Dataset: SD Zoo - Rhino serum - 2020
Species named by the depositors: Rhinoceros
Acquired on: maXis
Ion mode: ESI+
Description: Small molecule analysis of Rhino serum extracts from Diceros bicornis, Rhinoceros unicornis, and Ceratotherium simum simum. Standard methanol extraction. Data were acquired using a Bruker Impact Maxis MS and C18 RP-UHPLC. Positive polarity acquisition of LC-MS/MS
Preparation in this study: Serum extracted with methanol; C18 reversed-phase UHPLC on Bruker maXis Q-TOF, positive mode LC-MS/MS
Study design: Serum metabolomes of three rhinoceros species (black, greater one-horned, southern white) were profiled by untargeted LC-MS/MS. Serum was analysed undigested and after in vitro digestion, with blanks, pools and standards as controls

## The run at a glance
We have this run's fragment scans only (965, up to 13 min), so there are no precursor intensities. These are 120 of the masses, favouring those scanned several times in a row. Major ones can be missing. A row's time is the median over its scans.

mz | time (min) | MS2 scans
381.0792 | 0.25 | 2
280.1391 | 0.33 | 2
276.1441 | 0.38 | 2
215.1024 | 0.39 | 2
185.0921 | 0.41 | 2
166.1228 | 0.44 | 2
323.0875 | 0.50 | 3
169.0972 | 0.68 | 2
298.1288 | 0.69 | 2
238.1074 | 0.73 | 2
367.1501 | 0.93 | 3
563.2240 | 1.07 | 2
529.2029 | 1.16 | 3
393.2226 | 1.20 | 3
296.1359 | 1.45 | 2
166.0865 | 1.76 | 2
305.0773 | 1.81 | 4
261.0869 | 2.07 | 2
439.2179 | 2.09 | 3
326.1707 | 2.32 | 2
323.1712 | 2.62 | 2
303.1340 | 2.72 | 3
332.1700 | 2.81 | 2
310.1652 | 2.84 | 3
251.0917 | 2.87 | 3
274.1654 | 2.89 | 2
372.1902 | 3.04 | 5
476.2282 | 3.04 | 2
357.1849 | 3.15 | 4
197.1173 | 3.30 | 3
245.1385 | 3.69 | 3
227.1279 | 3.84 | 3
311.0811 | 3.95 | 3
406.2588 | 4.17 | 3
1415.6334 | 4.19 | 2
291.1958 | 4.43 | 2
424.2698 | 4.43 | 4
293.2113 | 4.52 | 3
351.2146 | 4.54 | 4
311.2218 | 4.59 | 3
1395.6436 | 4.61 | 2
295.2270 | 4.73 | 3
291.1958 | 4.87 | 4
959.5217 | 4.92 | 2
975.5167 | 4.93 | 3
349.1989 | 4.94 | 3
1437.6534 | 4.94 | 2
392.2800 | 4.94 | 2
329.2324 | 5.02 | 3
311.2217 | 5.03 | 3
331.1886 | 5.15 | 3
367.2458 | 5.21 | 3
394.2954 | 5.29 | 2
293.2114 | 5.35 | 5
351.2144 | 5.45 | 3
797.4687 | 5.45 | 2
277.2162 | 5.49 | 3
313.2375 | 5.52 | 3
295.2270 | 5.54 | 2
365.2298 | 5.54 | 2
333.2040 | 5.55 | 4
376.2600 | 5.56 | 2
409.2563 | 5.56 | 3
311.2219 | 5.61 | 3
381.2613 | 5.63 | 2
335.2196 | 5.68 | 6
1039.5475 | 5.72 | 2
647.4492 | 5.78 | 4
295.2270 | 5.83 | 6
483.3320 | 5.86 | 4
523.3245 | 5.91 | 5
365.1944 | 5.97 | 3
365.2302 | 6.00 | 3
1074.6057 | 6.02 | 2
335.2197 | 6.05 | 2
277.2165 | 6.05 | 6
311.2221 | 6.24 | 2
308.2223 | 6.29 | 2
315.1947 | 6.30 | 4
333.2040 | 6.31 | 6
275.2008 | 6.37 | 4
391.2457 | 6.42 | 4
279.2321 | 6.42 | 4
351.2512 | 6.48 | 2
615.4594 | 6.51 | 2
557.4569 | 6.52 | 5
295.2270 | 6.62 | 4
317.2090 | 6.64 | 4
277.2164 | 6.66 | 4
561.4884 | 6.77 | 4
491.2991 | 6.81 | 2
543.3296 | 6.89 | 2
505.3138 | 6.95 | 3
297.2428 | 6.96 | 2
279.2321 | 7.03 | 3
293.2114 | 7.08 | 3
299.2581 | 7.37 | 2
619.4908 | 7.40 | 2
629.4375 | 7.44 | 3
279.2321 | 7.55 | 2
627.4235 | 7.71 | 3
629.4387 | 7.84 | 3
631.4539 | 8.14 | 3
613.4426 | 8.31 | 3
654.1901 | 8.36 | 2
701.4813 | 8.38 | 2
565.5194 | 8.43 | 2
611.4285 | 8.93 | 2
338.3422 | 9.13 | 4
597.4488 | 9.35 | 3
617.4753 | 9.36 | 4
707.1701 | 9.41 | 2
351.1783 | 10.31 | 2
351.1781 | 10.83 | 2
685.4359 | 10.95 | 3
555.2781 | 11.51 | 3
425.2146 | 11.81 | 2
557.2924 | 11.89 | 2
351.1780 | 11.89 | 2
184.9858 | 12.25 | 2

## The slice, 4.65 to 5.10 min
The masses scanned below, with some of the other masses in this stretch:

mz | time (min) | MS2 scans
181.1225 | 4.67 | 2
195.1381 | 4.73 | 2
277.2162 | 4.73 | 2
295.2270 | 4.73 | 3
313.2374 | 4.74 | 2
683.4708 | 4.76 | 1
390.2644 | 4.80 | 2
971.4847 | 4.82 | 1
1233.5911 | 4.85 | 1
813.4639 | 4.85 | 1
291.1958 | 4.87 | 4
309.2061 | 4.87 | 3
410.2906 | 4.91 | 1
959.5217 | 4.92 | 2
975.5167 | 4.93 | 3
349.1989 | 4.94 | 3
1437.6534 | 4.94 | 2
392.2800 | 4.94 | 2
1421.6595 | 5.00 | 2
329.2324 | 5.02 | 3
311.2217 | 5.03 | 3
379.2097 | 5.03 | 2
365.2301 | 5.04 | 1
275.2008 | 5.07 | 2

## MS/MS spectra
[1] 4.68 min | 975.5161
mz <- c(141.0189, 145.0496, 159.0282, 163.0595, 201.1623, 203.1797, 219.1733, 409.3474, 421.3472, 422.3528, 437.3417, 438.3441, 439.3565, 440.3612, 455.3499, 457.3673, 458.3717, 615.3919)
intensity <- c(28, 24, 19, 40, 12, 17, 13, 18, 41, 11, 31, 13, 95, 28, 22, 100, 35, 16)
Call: Likely formula C48H78O20 ([M+H]+, ion C48H79O20+).

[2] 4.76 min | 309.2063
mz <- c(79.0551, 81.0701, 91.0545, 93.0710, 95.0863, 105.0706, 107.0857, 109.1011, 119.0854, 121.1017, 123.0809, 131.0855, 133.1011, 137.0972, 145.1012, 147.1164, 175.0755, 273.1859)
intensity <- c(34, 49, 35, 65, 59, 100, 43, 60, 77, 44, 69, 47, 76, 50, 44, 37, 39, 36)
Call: The ion is C18H29O4+. (p = 1.00).
Peaks: 273.1859 C18H25O2+ (loss of 2 H2O); 147.1164 C11H15+ (loss of C7H14O4); 145.1012 C11H13+ (loss of C7H16O4); 137.0972 C9H13O+ (loss of C9H16O3); 133.1011 C10H13+ (loss of C8H16O4); 131.0855 C10H11+ (loss of C8H18O4); 123.0809 C8H11O+ (loss of C10H18O3); 121.1017 C9H13+ (loss of C9H16O4); 119.0854 C9H11+ (loss of C9H18O4); 109.1011 C8H13+; 107.0857 C8H11+; 105.0706 C8H9+; 95.0863 C7H11+; 93.0710 C7H9+; 91.0545 C7H7+; 81.0701 C6H9+; 79.0551 C6H7+

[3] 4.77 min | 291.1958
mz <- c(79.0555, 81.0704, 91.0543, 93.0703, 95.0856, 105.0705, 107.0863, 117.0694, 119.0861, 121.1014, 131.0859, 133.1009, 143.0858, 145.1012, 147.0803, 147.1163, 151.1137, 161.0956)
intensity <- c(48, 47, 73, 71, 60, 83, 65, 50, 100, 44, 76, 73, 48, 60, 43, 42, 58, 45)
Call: The ion is C18H27O3+. (p = 1.00).
Peaks: 161.0956 C11H13O+ (loss of C7H14O2); 147.1163 C11H15+ (loss of C7H12O3); 147.0803 C10H11O+ (loss of C8H16O2); 145.1012 C11H13+ (loss of C7H14O3); 143.0858 C11H11+ (loss of C7H16O3); 133.1009 C10H13+ (loss of C8H14O3); 131.0859 C10H11+ (loss of C8H16O3); 121.1014 C9H13+ (loss of C9H14O3); 119.0861 C9H11+ (loss of C9H16O3); 117.0694 C9H9+ (loss of C9H18O3); 107.0863 C8H11+ (loss of C10H16O3); 105.0705 C8H9+ (loss of C10H18O3); 95.0856 C7H11+ (loss of C11H16O3); 93.0703 C7H9+ (loss of C11H18O3); 91.0543 C7H7+; 81.0704 C6H9+

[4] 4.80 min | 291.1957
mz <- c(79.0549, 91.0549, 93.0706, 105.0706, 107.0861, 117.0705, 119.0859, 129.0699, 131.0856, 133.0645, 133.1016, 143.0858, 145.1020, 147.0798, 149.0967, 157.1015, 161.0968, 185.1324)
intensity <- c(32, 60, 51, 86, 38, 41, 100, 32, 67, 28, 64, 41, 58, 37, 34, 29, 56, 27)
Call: The ion is C18H27O3+. (p = 1.00).
Peaks: 185.1324 C14H17+ (loss of C4H10O3); 161.0968 C11H13O+ (loss of C7H14O2); 157.1015 C12H13+ (loss of C6H14O3); 149.0967 C10H13O+ (loss of C8H14O2); 145.1020 C11H13+ (loss of C7H14O3); 143.0858 C11H11+ (loss of C7H16O3); 133.1016 C10H13+ (loss of C8H14O3); 133.0645 C9H9O+ (loss of C9H18O2); 131.0856 C10H11+ (loss of C8H16O3); 129.0699 C10H9+ (loss of C8H18O3); 119.0859 C9H11+ (loss of C9H16O3); 117.0705 C9H9+ (loss of C9H18O3); 107.0861 C8H11+ (loss of C10H16O3); 105.0706 C8H9+ (loss of C10H18O3); 93.0706 C7H9+ (loss of C11H18O3); 91.0549 C7H7+; 79.0549 C6H7+

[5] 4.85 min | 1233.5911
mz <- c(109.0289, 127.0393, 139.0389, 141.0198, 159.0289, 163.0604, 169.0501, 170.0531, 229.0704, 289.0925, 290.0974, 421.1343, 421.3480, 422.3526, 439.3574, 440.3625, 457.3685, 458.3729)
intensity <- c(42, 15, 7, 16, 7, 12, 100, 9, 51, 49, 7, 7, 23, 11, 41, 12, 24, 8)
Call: The ion is C59H93O27+. (p = 0.97). Class: Organooxygen compounds.
Peaks: 457.3685 C30H49O3+; 439.3574 C30H47O2+; 421.3480 C30H45O+; 421.1343 C17H25O12+; 289.0925 C12H17O8+; 229.0704 C10H13O6+; 169.0501 C8H9O4+; 163.0604 C6H11O5+; 159.0289 C6H7O5+; 139.0389 C7H7O3+; 127.0393 C6H7O3+; 109.0289 C6H5O2+

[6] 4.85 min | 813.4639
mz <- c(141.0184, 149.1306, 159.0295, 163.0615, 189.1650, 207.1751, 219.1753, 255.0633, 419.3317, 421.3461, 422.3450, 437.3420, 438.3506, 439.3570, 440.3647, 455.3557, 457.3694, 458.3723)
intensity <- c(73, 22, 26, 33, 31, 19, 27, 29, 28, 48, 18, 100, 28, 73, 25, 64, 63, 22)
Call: Tentatively Kudzusaponin SA1, CC1(C)CC2C3=CCC4C5(C)CCC(OC6OC(C(=O)O)C(O)C(O)C6OC6OC(CO)C(O)C(O)C6O)C(C)(CO)C5CCC4(C)C3(C)CCC2(C)C(O)C1O or a related isomer (C42H68O15, [M+H]+). (p = 0.50).
Chance of each structure for C42H68O15 [M+H]+: Kudzusaponin SA1, CC1(C)CC2C3=CCC4C5(C)CCC(OC6OC(C(=O)O)C(O)C(O)C6OC6OC(CO)C(O)C(O)C6O)C(C)(CO)C5CCC4(C)C3(C)CCC2(C)C(O)C1O, p=13%; CC1(CO)CCC2(CO)C(O)CC3(C)C(=CCC4C5(C)CCC(OC6OC(C(=O)O)C(O)C(OC7OC(CO)C(O)C(O)C7O)C6O)C(C)(C)C5CCC43C)C2C1, p=8%; other, p=79%
Peaks: 457.3694 C30H49O3+; 439.3570 C30H47O2+; 438.3506 C30H46O2+•; 437.3420 C30H45O2+; 419.3317 C30H43O+; 219.1753 C15H23O+; 207.1751 C14H23O+; 189.1650 C14H21+; 163.0615 C6H11O5+; 159.0295 C6H7O5+; 141.0184 C6H5O4+

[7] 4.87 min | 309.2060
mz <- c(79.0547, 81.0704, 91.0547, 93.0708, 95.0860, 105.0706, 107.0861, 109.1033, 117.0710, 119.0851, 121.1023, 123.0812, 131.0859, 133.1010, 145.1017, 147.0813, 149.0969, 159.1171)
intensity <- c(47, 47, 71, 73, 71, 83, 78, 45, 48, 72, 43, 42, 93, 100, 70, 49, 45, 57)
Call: The ion is C18H29O4+. (p = 1.00).
Peaks: 159.1171 C12H15+ (loss of C6H14O4); 149.0969 C10H13O+ (loss of C8H16O3); 147.0813 C10H11O+ (loss of C8H18O3); 145.1017 C11H13+ (loss of C7H16O4); 133.1010 C10H13+ (loss of C8H16O4); 131.0859 C10H11+ (loss of C8H18O4); 123.0812 C8H11O+ (loss of C10H18O3); 121.1023 C9H13+ (loss of C9H16O4); 119.0851 C9H11+ (loss of C9H18O4); 117.0710 C9H9+ (loss of C9H20O4); 107.0861 C8H11+; 105.0706 C8H9+; 95.0860 C7H11+; 93.0708 C7H9+; 91.0547 C7H7+; 81.0704 C6H9+; 79.0547 C6H7+

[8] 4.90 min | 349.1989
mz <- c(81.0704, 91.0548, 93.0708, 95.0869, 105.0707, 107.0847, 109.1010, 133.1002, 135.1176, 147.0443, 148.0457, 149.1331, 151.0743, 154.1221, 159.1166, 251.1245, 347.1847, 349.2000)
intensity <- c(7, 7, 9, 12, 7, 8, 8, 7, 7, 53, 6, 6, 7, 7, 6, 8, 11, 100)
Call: By mass alone: 149.1331 C11H17+, 135.1176 C10H15+, 91.0548 C7H7+, 81.0704 C6H9+. Formula: undetermined. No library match.

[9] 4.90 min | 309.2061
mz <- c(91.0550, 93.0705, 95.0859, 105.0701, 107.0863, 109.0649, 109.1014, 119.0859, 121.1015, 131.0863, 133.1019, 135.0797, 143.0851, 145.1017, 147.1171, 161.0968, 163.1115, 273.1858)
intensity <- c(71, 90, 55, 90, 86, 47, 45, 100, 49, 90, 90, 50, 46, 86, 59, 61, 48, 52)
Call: The ion is C18H29O4+. (p = 1.00).
Peaks: 273.1858 C18H25O2+ (loss of 2 H2O); 163.1115 C11H15O+ (loss of C7H14O3); 161.0968 C11H13O+ (loss of C7H16O3); 147.1171 C11H15+ (loss of C7H14O4); 145.1017 C11H13+ (loss of C7H16O4); 143.0851 C11H11+; 133.1019 C10H13+ (loss of C8H16O4); 131.0863 C10H11+ (loss of C8H18O4); 121.1015 C9H13+ (loss of C9H16O4); 119.0859 C9H11+ (loss of C9H18O4); 109.1014 C8H13+; 109.0649 C7H9O+; 107.0863 C8H11+; 105.0701 C8H9+; 95.0859 C7H11+; 93.0705 C7H9+; 91.0550 C7H7+

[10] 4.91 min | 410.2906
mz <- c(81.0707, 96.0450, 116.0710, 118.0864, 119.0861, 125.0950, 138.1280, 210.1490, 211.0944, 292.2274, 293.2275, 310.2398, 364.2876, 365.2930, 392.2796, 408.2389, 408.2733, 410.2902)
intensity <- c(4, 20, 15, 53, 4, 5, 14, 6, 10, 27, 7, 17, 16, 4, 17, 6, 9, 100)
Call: Likely formula C23H39NO5 ([M+H]+, ion C23H40NO5+). (p = 0.92).
Peaks: 410.2902 precursor; 392.2796 C23H38NO4+ (loss of H2O); 293.2275 C22H29+; 292.2274 C18H30NO2+ (loss of C5H10O3); 210.1490 C12H20NO2+; 138.1280 C9H16N+; 119.0861 C9H11+; 118.0864 C5H12NO2+; 116.0710 C5H10NO2+; 96.0450 C5H6NO+; 81.0707 C6H9+

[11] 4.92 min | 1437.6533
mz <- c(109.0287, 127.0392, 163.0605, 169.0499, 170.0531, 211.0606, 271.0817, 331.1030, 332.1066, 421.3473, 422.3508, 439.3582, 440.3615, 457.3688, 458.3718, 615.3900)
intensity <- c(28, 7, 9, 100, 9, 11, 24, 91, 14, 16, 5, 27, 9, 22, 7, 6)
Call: C67H104O33, [M+H]+: soyasaponin Ab or an isomer (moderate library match). CC(=O)OCC1OC(OC2C(O)COC(OC3C(O)C(C)(C)CC4C5=CCC6C7(C)CCC(OC8OC(C(=O)O)C(O)C(O)C8OC8OC(CO)C(O)C(O)C8OC8OC(CO)C(O)C(O)C8O)C(C)(CO)C7CCC6(C)C5(C)CCC43C)C2O)C(OC(C)=O)C(OC(C)=O)C1OC(C)=O

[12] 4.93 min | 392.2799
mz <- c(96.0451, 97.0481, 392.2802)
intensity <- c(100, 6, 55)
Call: Comes out with scan 10, and the two masses fit one molecule, C23H39NO5, as [M+H]+ there and [M+H-H2O]+ here. The ion is then C23H38NO4+.
Peaks: 392.2802 precursor; 96.0451 C5H6NO+

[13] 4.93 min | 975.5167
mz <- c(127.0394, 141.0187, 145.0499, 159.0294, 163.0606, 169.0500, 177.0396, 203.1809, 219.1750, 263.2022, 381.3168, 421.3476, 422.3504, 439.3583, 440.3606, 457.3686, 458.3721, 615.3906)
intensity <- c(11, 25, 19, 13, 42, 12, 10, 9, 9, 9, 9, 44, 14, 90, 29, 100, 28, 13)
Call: Likely formula C48H78O20 ([M+H]+, ion C48H79O20+). (p = 0.96).
Peaks: 615.3906 C36H55O8+; 457.3686 C30H49O3+; 439.3583 C30H47O2+; 421.3476 C30H45O+; 381.3168 C27H41O+; 263.2022 C17H27O2+; 219.1750 C15H23O+; 203.1809 C15H23+; 177.0396 C6H9O6+; 169.0500 C8H9O4+; 163.0606 C6H11O5+; 159.0294 C6H7O5+; 145.0499 C6H9O4+; 141.0187 C6H5O4+; 127.0394 C6H7O3+

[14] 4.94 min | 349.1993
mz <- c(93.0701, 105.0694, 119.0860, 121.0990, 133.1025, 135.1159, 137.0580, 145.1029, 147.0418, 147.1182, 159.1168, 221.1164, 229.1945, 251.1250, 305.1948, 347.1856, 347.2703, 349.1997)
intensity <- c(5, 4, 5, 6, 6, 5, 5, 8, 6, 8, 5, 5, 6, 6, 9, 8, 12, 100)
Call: By mass alone: 159.1168 C12H15+, 119.0860 C9H11+, 93.0701 C7H9+. Formula: undetermined. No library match.

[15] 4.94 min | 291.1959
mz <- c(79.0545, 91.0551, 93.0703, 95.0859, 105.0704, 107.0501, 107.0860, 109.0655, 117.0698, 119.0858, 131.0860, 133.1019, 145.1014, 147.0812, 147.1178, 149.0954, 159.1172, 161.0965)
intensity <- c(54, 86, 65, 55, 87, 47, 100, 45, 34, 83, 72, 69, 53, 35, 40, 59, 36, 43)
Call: The ion is C18H27O3+. (p = 1.00).
Chance of each structure for C18H26O3 [M+H]+: CCC=CC=C1C(=O)C=CC1CCCCCCCC(=O)O, p=22%; other, p=78%
Peaks: 161.0965 C11H13O+ (loss of C7H14O2); 159.1172 C12H15+ (loss of C6H12O3); 147.1178 C11H15+ (loss of C7H12O3); 147.0812 C10H11O+ (loss of C8H16O2); 145.1014 C11H13+ (loss of C7H14O3); 133.1019 C10H13+ (loss of C8H14O3); 131.0860 C10H11+ (loss of C8H16O3); 119.0858 C9H11+ (loss of C9H16O3); 117.0698 C9H9+ (loss of C9H18O3); 109.0655 C7H9O+ (loss of C11H18O2); 107.0860 C8H11+ (loss of C10H16O3); 107.0501 C7H7O+ (loss of C11H20O2); 105.0704 C8H9+ (loss of C10H18O3); 95.0859 C7H11+ (loss of C11H16O3); 93.0703 C7H9+ (loss of C11H18O3); 91.0551 C7H7+; 79.0545 C6H7+

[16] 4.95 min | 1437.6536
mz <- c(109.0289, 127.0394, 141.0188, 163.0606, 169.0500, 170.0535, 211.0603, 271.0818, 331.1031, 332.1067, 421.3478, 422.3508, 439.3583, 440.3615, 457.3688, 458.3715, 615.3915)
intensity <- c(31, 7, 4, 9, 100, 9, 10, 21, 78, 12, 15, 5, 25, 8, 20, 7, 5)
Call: Formula C67H104O33, ion [M+H]+. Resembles soyasaponin Ab (CC(=O)OCC1OC(OC2C(O)COC(OC3C(O)C(C)(C)CC4C5=CCC6C7(C)CCC(OC8OC(C(=O)O)C(O)C(O)C8OC8OC(CO)C(O)C(O)C8OC8OC(CO)C(O)C(O)C8O)C(C)(CO)C7CCC6(C)C5(C)CCC43C)C2O)C(OC(C)=O)C(OC(C)=O)C1OC(C)=O) but not peak for peak; possibly an isomer.

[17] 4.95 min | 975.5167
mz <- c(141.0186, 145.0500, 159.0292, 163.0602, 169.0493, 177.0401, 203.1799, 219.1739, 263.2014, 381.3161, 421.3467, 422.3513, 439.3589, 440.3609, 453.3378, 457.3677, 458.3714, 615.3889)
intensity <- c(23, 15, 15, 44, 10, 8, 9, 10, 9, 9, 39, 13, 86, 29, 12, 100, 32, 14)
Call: Likely formula C48H78O20 ([M+H]+, ion C48H79O20+). (p = 0.95).
Peaks: 457.3677 C30H49O3+; 453.3378 C30H45O3+; 439.3589 C30H47O2+; 421.3467 C30H45O+; 381.3161 C27H41O+; 263.2014 C17H27O2+; 203.1799 C15H23+; 177.0401 C6H9O6+; 169.0493 C8H9O4+; 163.0602 C6H11O5+; 159.0292 C6H7O5+; 145.0500 C6H9O4+; 141.0186 C6H5O4+

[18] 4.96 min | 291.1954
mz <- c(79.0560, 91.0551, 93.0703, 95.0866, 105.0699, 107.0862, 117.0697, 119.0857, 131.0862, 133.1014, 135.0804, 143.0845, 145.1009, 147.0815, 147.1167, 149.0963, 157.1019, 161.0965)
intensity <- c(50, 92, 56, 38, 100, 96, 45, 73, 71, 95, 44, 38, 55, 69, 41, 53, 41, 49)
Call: The ion is C18H27O3+. (p = 1.00).
Peaks: 161.0965 C11H13O+ (loss of C7H14O2); 157.1019 C12H13+ (loss of C6H14O3); 149.0963 C10H13O+ (loss of C8H14O2); 147.1167 C11H15+ (loss of C7H12O3); 147.0815 C10H11O+ (loss of C8H16O2); 145.1009 C11H13+ (loss of C7H14O3); 135.0804 C9H11O+ (loss of C9H16O2); 133.1014 C10H13+ (loss of C8H14O3); 131.0862 C10H11+ (loss of C8H16O3); 119.0857 C9H11+ (loss of C9H16O3); 117.0697 C9H9+ (loss of C9H18O3); 107.0862 C8H11+ (loss of C10H16O3); 105.0699 C8H9+ (loss of C10H18O3); 95.0866 C7H11+ (loss of C11H16O3); 93.0703 C7H9+ (loss of C11H18O3); 91.0551 C7H7+

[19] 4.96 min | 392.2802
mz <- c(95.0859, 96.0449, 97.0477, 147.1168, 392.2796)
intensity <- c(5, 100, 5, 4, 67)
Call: Elutes with scan 10, and the two masses fit one molecule, C23H39NO5, as [M+H]+ there and [M+H-H2O]+ here. The ion is then C23H38NO4+.
Peaks: 392.2796 precursor; 147.1168 C11H15+; 96.0449 C5H6NO+; 95.0859 C7H11+

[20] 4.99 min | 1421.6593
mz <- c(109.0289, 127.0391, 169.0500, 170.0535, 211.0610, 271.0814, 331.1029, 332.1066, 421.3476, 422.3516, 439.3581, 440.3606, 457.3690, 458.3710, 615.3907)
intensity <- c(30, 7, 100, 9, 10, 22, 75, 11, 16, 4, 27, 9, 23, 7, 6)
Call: By mass alone: 169.0500 C8H9O4+, 127.0391 C6H7O3+, 109.0289 C6H5O2+. Formula: undetermined. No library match.

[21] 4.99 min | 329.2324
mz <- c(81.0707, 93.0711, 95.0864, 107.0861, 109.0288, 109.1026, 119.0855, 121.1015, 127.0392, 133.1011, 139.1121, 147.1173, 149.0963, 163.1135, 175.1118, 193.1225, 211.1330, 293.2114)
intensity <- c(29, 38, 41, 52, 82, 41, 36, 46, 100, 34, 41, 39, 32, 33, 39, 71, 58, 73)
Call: Likely formula C18H32O5 ([M+H]+, ion C18H33O5+). (p = 0.78).
Peaks: 293.2114 C18H29O3+ (loss of 2 H2O); 211.1330 C12H19O3+ (loss of C6H14O2); 175.1118 C12H15O+; 149.0963 C10H13O+; 147.1173 C11H15+; 139.1121 C9H15O+ (loss of C9H18O4); 133.1011 C10H13+; 127.0392 C6H7O3+; 121.1015 C9H13+; 119.0855 C9H11+; 109.0288 C6H5O2+; 107.0861 C8H11+; 95.0864 C7H11+; 93.0711 C7H9+; 81.0707 C6H9+

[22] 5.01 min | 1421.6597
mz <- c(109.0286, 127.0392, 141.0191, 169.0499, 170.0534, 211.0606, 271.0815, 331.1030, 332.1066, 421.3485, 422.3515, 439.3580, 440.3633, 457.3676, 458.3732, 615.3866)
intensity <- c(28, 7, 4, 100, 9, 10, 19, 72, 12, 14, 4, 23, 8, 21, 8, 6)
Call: By mass alone: 169.0499 C8H9O4+, 127.0392 C6H7O3+, 109.0286 C6H5O2+. Formula: undetermined. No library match.

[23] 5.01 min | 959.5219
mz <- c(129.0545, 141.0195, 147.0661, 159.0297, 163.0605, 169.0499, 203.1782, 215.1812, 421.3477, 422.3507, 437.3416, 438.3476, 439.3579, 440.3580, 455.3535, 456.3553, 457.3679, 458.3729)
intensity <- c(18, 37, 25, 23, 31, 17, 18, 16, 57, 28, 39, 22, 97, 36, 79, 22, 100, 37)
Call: Tentatively CC1OC(OC2C(OC3C(OC4CCC5(C)C(CCC6(C)C5CC=C5C7CC(C)(CO)CC(O)C7(C)CCC56C)C4(C)CO)OC(C(=O)O)C(O)C3O)OC(CO)C(O)C2O)C(O)C(O)C1O or a related isomer (C48H78O19, [M+H]+). (p = 0.52).
Chance of each structure for C48H78O19 [M+H]+: CC1OC(OC2C(OC3C(OC4CCC5(C)C(CCC6(C)C5CC=C5C7CC(C)(CO)CC(O)C7(C)CCC56C)C4(C)CO)OC(C(=O)O)C(O)C3O)OC(CO)C(O)C2O)C(O)C(O)C1O, p=15%; soyasaponin A3, CC1OC(OC2C(OC3C(OC4CCC5(C)C(CCC6(C)C5CC=C5C7CC(C)(C)C(O)C(O)C7(C)CCC56C)C4(C)CO)OC(C(=O)O)C(O)C3O)OC(CO)C(O)C2O)C(O)C(O)C1O, p=12%; other, p=73%
Peaks: 457.3679 C30H49O3+; 455.3535 C30H47O3+; 439.3579 C30H47O2+; 437.3416 C30H45O2+; 421.3477 C30H45O+; 169.0499 C8H9O4+; 163.0605 C6H11O5+; 159.0297 C6H7O5+; 147.0661 C6H11O4+; 141.0195 C6H5O4+; 129.0545 C6H9O3+

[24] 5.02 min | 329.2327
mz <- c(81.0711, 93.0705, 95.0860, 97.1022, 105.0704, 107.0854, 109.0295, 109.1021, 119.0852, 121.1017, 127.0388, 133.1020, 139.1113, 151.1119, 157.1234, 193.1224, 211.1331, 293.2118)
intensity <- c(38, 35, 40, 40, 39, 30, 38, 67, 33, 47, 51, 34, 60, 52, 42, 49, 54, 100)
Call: Likely formula C18H32O5 ([M+H]+, ion C18H33O5+). (p = 0.80).
Peaks: 293.2118 C18H29O3+ (loss of 2 H2O); 211.1331 C12H19O3+ (loss of C6H14O2); 157.1234 C9H17O2+ (loss of C9H16O3); 151.1119 C10H15O+ (loss of C8H18O4); 139.1113 C9H15O+ (loss of C9H18O4); 133.1020 C10H13+; 127.0388 C6H7O3+; 121.1017 C9H13+; 119.0852 C9H11+; 109.1021 C8H13+; 109.0295 C6H5O2+; 107.0854 C8H11+; 105.0704 C8H9+; 97.1022 C7H13+; 95.0860 C7H11+; 93.0705 C7H9+; 81.0711 C6H9+

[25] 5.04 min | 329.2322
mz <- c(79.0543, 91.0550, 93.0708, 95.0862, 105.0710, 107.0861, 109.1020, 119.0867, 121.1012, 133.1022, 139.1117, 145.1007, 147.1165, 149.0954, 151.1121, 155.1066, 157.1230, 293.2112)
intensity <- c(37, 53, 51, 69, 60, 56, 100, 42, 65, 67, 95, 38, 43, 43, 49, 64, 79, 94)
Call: Likely formula C18H32O5 ([M+H]+, ion C18H33O5+). (p = 0.80).
Peaks: 293.2112 C18H29O3+ (loss of 2 H2O); 157.1230 C9H17O2+ (loss of C9H16O3); 155.1066 C9H15O2+ (loss of C9H18O3); 151.1121 C10H15O+ (loss of C8H18O4); 147.1165 C11H15+; 145.1007 C11H13+; 139.1117 C9H15O+ (loss of C9H18O4); 133.1022 C10H13+; 121.1012 C9H13+; 119.0867 C9H11+; 109.1020 C8H13+; 107.0861 C8H11+; 105.0710 C8H9+; 95.0862 C7H11+; 93.0708 C7H9+; 91.0550 C7H7+; 79.0543 C6H7+

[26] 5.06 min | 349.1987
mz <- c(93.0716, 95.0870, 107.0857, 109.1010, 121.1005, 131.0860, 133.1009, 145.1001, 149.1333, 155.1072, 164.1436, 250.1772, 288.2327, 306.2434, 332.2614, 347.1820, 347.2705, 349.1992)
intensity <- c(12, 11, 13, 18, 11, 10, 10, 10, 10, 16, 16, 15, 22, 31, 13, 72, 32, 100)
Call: By mass alone: 164.1436 C11H18N+, 155.1072 C9H15O2+, 149.1333 C11H17+, 131.0860 C10H11+, 107.0857 C8H11+. Formula: undetermined. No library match.

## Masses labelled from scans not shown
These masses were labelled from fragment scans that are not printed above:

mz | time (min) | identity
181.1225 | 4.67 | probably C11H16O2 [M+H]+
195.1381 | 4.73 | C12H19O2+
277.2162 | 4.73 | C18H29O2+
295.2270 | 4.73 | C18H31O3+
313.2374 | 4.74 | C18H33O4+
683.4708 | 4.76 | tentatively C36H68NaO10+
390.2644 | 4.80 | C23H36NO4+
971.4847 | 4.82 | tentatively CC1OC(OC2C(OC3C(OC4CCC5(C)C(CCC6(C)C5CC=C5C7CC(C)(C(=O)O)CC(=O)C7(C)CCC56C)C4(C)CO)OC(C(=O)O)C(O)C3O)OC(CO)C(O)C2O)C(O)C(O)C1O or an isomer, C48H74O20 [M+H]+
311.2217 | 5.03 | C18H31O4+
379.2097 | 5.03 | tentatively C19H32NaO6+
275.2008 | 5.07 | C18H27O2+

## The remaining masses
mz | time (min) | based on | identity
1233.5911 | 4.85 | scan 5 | C59H93O27+
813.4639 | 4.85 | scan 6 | tentatively Kudzusaponin SA1 or an isomer, C42H68O15 [M+H]+
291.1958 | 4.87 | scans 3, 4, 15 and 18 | C18H27O3+
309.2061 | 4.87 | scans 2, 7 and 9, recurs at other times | C18H29O4+ (perhaps background, or a peak's tail)
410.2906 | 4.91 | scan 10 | probably C23H39NO5 [M+H]+
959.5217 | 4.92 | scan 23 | tentatively CC1OC(OC2C(OC3C(OC4CCC5(C)C(CCC6(C)C5CC=C5C7CC(C)(CO)CC(O)C7(C)CCC56C)C4(C)CO)OC(C(=O)O)C(O)C3O)OC(CO)C(O)C2O)C(O)C(O)C1O or an isomer, C48H78O19 [M+H]+
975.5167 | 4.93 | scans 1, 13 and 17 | probably C48H78O20 [M+H]+
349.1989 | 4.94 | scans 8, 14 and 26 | no label
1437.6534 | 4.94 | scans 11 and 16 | tentatively soyasaponin Ab or an isomer, C67H104O33 [M+H]+
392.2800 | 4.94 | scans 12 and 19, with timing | probably [M+H-H2O]+ of the molecule that gives 410.2906 (C23H39NO5)
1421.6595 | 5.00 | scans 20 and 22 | no label
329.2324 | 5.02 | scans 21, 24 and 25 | probably C18H32O5 [M+H]+
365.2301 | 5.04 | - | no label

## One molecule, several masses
- At 4.91 min, 2 masses probably come from one molecule, C23H39NO5: 410.2906 [M+H]+ and 392.2800 [M+H-H2O]+.